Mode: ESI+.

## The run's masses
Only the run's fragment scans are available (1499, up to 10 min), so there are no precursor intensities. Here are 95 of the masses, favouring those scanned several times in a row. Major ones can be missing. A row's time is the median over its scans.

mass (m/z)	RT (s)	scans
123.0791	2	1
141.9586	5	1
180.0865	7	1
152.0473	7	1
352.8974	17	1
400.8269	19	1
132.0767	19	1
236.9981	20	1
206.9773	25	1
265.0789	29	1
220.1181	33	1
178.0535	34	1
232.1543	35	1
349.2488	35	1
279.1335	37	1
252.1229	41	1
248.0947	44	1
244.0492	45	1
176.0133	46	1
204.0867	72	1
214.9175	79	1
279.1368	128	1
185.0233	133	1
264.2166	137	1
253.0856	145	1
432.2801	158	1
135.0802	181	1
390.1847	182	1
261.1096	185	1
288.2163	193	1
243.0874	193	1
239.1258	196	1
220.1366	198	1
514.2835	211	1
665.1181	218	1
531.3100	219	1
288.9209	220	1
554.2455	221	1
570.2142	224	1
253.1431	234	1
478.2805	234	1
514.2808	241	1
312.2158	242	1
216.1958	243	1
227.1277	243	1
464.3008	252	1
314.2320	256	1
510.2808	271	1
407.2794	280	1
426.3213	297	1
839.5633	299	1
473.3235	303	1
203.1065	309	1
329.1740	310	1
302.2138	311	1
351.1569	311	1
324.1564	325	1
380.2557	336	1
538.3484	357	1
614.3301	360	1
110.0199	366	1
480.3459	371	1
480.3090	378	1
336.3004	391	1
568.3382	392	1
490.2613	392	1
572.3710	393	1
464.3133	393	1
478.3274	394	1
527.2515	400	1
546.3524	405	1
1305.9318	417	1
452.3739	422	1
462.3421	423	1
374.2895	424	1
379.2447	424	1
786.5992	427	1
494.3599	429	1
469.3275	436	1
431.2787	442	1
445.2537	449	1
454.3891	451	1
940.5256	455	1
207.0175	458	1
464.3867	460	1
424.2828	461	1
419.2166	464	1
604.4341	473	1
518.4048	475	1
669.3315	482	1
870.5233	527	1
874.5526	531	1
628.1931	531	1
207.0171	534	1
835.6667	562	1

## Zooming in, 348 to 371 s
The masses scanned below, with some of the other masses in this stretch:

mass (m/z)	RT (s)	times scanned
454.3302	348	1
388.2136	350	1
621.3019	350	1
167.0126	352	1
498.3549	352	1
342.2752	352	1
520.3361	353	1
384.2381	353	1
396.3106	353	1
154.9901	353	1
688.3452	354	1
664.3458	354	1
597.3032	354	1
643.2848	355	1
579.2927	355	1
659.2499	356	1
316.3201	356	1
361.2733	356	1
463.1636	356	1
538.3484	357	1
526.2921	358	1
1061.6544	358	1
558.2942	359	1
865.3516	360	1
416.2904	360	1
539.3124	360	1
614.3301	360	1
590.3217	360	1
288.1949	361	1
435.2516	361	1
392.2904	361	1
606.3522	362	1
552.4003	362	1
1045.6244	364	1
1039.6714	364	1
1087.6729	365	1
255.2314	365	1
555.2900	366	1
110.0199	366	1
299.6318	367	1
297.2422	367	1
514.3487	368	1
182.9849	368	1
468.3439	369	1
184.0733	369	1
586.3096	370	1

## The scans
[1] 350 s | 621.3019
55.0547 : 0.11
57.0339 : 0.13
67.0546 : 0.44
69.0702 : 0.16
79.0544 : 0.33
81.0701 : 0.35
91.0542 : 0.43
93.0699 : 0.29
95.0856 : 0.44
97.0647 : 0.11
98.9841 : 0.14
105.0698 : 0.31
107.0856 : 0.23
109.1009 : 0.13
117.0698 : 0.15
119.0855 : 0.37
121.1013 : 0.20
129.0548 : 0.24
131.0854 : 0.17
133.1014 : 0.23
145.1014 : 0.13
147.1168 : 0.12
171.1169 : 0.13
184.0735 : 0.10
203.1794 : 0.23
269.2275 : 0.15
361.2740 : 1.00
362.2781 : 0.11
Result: Tentatively the lipid LPI 20:4 (C29H49O12P, [M+H]+). Estimated probability 0.55.

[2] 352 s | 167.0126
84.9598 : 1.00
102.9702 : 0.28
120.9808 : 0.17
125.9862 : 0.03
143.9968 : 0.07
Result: Likely inorganic or metal-containing ion. Estimated probability 0.80.

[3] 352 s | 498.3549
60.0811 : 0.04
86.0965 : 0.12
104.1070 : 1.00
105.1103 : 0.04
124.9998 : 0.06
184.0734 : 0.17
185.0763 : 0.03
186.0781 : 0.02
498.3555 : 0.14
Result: Likely formula C24H52NO7P ([M+H]+, ion C24H53NO7P+). Estimated probability 0.98. Class: Glycerophospholipids.

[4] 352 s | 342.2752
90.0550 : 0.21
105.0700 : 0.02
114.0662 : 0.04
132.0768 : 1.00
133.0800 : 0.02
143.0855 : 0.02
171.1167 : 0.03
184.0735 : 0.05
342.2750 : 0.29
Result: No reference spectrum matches. Tentative formulas, best first: C18H36N3O3+, score 0.79. The first would be C18H35N3O3 as [M+H]+. Fragments with one fitting formula: 90.0550 C3H8NO2+.

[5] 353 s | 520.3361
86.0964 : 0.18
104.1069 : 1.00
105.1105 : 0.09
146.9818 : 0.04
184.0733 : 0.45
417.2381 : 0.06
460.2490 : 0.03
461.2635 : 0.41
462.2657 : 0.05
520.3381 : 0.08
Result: Elutes with scan 3, and the two masses fit one molecule, C24H52NO7P, as [M+H]+ there and [M+Na]+ here. So this ion is probably C24H52NNaO7P+.
Ranked candidates for C24H52NO7P [M+Na]+: 1-O-(1-hydroxyhexadecyl)-glycero-3-phosphocholine, CCCCCCCCCCCCCCCC(O)OCC(O)COP(=O)([O-])OCC[N+](C)(C)C (0.17); CCCCCCCCCCCCCCCCOOCC(O)COP(=O)([O-])OCC[N+](C)(C)C (0.05); something else (0.78)

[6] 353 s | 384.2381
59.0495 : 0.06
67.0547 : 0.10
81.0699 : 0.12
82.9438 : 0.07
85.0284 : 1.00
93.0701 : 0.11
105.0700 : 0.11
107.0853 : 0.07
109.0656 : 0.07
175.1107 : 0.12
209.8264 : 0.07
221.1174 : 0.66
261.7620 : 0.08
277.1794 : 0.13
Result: Ion formula probably C20H34NO6+. Estimated probability 0.72.

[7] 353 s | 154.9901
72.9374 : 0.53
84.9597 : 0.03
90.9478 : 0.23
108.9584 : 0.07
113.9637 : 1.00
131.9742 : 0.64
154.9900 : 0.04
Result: Likely inorganic or metal-containing ion. Estimated probability 0.80.

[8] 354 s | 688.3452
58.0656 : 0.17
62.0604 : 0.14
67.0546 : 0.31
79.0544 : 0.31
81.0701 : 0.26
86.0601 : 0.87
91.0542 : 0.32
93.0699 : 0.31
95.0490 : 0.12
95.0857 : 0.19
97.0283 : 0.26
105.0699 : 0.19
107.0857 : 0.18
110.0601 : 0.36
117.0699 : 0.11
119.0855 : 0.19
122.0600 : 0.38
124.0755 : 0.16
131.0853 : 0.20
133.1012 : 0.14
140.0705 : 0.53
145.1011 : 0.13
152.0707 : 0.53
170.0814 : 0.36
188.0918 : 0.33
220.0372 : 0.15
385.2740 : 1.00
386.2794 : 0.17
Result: Tentatively CCC=CCC=CCC=CCC=CCC=CCC=CCCC(=O)OC(CO)COP(=O)(O)OCCNCC1(O)OCC(O)C(O)C1O or a related isomer (C33H54NO12P, [M+H]+). Estimated probability 0.51.

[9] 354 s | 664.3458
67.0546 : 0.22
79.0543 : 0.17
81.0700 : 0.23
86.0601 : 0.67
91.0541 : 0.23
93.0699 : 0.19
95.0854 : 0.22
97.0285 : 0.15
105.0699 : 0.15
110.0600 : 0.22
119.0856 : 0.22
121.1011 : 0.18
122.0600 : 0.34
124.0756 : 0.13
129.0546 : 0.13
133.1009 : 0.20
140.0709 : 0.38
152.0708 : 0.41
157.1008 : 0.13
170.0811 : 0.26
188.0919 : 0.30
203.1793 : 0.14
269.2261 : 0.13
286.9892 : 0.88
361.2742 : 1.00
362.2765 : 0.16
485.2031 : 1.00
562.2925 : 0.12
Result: Likely formula C31H54NO12P ([M+H]+, ion C31H55NO12P+). Estimated probability 0.77.
Ranked candidates for C31H54NO12P [M+H]+: CCCCCC=CCC=CCC=CCC=CCCCC(=O)OC(CO)COP(=O)(O)OCCNCC1(O)OCC(O)C(O)C1O (in silico) (0.08); CCCCCC=CCC=CCC=CCC=CCCCC(=O)OCC(O)COP(=O)(O)OCCNCC1(O)OCC(O)C(O)C1O (in silico) (0.03); something else (0.89)

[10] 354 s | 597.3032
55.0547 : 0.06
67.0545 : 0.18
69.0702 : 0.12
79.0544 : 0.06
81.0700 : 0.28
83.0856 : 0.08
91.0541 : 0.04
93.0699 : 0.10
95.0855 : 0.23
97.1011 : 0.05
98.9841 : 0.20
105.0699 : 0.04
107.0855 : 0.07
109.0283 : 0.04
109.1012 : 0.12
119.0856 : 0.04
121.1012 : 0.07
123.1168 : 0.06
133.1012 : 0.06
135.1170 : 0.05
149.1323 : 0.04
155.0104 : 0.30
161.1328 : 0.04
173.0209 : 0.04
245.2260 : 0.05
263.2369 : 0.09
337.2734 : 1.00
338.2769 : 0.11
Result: Tentatively the lipid LPI 18:2 (C27H49O12P, [M+H]+). Estimated probability 0.63.

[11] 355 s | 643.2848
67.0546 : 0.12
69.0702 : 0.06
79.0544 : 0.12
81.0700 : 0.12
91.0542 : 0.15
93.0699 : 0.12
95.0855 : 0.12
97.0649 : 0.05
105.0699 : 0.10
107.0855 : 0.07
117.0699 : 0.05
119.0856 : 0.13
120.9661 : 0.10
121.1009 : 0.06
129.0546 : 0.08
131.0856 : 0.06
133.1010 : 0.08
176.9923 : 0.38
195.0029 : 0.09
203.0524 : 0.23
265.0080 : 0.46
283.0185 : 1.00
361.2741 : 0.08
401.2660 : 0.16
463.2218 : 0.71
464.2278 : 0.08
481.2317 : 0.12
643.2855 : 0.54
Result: Appears at about the same time as scan 1, and together they fit one molecule, C29H49O12P, as [M+H]+ there and [M+Na]+ here. Tentatively the lipid LPI 20:4 (C29H49O12P, [M+Na]+). Estimated probability 0.50.

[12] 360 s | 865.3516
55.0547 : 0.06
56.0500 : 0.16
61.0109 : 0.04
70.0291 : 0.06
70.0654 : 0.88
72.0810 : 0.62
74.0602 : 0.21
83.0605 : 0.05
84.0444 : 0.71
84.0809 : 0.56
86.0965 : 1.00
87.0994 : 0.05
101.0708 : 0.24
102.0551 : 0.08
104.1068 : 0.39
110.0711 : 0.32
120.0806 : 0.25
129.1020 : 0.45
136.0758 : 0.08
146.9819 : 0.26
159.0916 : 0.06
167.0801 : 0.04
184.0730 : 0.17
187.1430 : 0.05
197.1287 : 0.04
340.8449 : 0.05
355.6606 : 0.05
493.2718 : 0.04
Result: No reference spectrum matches. No confident formula. Fragments with one fitting formula: 86.0965 C5H12N+, 84.0809 C5H10N+, 84.0444 C4H6NO+, 72.0810 C4H10N+, 70.0654 C4H8N+. Possible markers: 84.0809 (lysine or pipecolate immonium), 84.0444 (glutamate or glutamine fragment), 70.0654 (proline immonium).

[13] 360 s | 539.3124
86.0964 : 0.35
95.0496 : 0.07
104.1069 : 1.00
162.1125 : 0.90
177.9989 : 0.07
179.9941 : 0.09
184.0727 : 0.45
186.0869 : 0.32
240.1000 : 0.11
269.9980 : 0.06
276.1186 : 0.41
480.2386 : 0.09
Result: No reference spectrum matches. Tentative formulas, best first: C26H48N2NaO6S+, score 0.15. Fragments with one fitting formula: 162.1125 C7H16NO3+, 104.1069 C5H14NO+, 95.0496 C6H7O+, 86.0964 C5H12N+. Possible markers: 104.1069 (choline).

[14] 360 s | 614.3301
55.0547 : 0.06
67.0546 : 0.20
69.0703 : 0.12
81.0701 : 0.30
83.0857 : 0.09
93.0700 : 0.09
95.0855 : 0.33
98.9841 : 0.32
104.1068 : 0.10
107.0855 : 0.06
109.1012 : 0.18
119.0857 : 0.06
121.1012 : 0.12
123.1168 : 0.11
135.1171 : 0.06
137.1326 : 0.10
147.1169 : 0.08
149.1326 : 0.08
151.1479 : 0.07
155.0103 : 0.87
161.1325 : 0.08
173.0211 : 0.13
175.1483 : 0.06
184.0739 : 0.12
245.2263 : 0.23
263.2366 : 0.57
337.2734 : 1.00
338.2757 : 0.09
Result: Tentatively the lipid LPI 18:2 (C27H49O12P, [M+NH4]+). Estimated probability 0.64.

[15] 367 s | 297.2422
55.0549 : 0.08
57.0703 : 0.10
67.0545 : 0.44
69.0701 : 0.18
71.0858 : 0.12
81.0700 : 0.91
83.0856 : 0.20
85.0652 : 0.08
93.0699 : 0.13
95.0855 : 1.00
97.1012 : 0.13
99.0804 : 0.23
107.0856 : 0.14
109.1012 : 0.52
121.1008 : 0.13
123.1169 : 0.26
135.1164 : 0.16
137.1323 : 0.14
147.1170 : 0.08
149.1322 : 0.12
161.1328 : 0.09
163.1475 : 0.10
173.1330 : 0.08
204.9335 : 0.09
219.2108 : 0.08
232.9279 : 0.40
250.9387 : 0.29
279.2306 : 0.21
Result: Tentatively the lipid FA 18:1;O2 (C18H34O4, [M+H-H2O]+). Estimated probability 0.53.

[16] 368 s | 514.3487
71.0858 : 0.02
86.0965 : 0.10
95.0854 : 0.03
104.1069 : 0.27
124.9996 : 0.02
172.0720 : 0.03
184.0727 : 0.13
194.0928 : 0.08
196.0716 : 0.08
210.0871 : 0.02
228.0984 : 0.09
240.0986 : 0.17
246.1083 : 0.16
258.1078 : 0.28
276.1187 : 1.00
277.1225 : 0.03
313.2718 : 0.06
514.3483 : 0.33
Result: Likely formula C26H47N3O7 ([M+H]+, ion C26H48N3O7+). Estimated probability 0.89. Class: Carboxylic acids and derivatives.

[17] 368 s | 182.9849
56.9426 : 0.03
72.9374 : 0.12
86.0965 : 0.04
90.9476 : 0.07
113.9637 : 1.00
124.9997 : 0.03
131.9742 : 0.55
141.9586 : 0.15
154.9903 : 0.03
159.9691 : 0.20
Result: Likely inorganic or metal-containing ion. Estimated probability 0.80.

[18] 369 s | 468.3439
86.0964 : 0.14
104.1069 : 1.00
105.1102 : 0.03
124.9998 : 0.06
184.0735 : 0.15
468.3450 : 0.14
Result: Likely the lipid LPC O-15:0 (C23H50NO6P, [M+H]+). Estimated probability 0.83.

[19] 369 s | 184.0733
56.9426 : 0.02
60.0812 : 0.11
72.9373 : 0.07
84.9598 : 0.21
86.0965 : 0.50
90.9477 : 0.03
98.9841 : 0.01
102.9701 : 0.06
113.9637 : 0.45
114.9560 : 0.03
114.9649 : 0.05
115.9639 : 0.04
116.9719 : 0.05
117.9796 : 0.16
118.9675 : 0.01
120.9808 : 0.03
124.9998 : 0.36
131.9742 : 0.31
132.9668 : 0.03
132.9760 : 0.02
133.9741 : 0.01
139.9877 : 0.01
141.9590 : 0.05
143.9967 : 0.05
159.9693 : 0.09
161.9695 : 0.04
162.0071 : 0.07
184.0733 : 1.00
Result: Ion formula C5H15NO4P+; adduct and structure open.

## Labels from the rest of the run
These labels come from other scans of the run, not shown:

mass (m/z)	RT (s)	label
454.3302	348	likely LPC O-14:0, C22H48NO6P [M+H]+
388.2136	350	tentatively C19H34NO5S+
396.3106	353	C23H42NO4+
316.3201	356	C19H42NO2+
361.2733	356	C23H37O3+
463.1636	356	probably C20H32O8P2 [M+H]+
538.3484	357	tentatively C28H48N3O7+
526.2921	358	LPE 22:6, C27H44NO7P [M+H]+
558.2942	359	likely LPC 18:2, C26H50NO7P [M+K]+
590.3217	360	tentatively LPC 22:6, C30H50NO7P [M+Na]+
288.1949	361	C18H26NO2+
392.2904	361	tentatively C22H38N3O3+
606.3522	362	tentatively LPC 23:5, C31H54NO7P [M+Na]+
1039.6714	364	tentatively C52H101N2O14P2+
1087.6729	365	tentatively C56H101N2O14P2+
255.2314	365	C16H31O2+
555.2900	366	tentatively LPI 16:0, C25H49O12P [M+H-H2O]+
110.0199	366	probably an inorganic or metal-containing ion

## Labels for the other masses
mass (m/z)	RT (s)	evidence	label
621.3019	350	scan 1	tentatively LPI 20:4, C29H49O12P [M+H]+
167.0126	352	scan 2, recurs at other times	probably an inorganic or metal-containing ion (perhaps background, or a peak's tail)
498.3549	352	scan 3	probably C24H52NO7P [M+H]+
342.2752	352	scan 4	unlabelled
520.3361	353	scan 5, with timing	probably [M+Na]+ of the molecule that gives 498.3549 (C24H52NO7P)
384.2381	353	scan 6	tentatively C20H34NO6+
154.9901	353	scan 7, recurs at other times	probably an inorganic or metal-containing ion (perhaps background, or a peak's tail)
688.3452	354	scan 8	tentatively CCC=CCC=CCC=CCC=CCC=CCC=CCCC(=O)OC(CO)COP(=O)(O)OCCNCC1(O)OCC(O)C(O)C1O or an isomer, C33H54NO12P [M+H]+
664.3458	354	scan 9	probably C31H54NO12P [M+H]+
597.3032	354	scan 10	tentatively LPI 18:2, C27H49O12P [M+H]+
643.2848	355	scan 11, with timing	probably [M+Na]+ of the molecule that gives 621.3019 (tentatively LPI 20:4)
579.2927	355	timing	probably [M+H-H2O]+ of the molecule that gives 597.3032 (tentatively LPI 18:2)
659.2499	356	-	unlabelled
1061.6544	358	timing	probably [2M+Na]+ of the molecule that gives 558.2942 (likely LPC 18:2)
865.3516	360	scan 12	unlabelled
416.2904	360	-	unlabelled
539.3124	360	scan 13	unlabelled
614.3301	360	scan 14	tentatively LPI 18:2, C27H49O12P [M+NH4]+
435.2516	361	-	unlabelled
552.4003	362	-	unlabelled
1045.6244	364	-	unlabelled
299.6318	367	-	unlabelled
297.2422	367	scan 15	tentatively FA 18:1;O2, C18H34O4 [M+H-H2O]+
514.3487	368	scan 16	probably C26H47N3O7 [M+H]+
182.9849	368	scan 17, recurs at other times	probably an inorganic or metal-containing ion (perhaps background, or a peak's tail)
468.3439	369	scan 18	likely LPC O-15:0, C23H50NO6P [M+H]+
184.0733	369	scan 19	probably C5H15NO4P+
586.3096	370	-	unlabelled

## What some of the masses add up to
- At 350 s, 2 masses probably come from one molecule, tentatively LPI 20:4 (C29H49O12P): 621.3019 [M+H]+ and 643.2848 [M+Na]+.
- At 352 s, 2 masses probably come from one molecule, C24H52NO7P: 498.3549 [M+H]+ and 520.3361 [M+Na]+.
- At 354 s, 2 masses probably come from one molecule, tentatively LPI 18:2 (C27H49O12P): 597.3032 [M+H]+ and 579.2927 [M+H-H2O]+.
- At 359 s, 2 masses probably come from one molecule, likely LPC 18:2 (C26H50NO7P): 558.2942 [M+K]+ and 1061.6544 [2M+Na]+.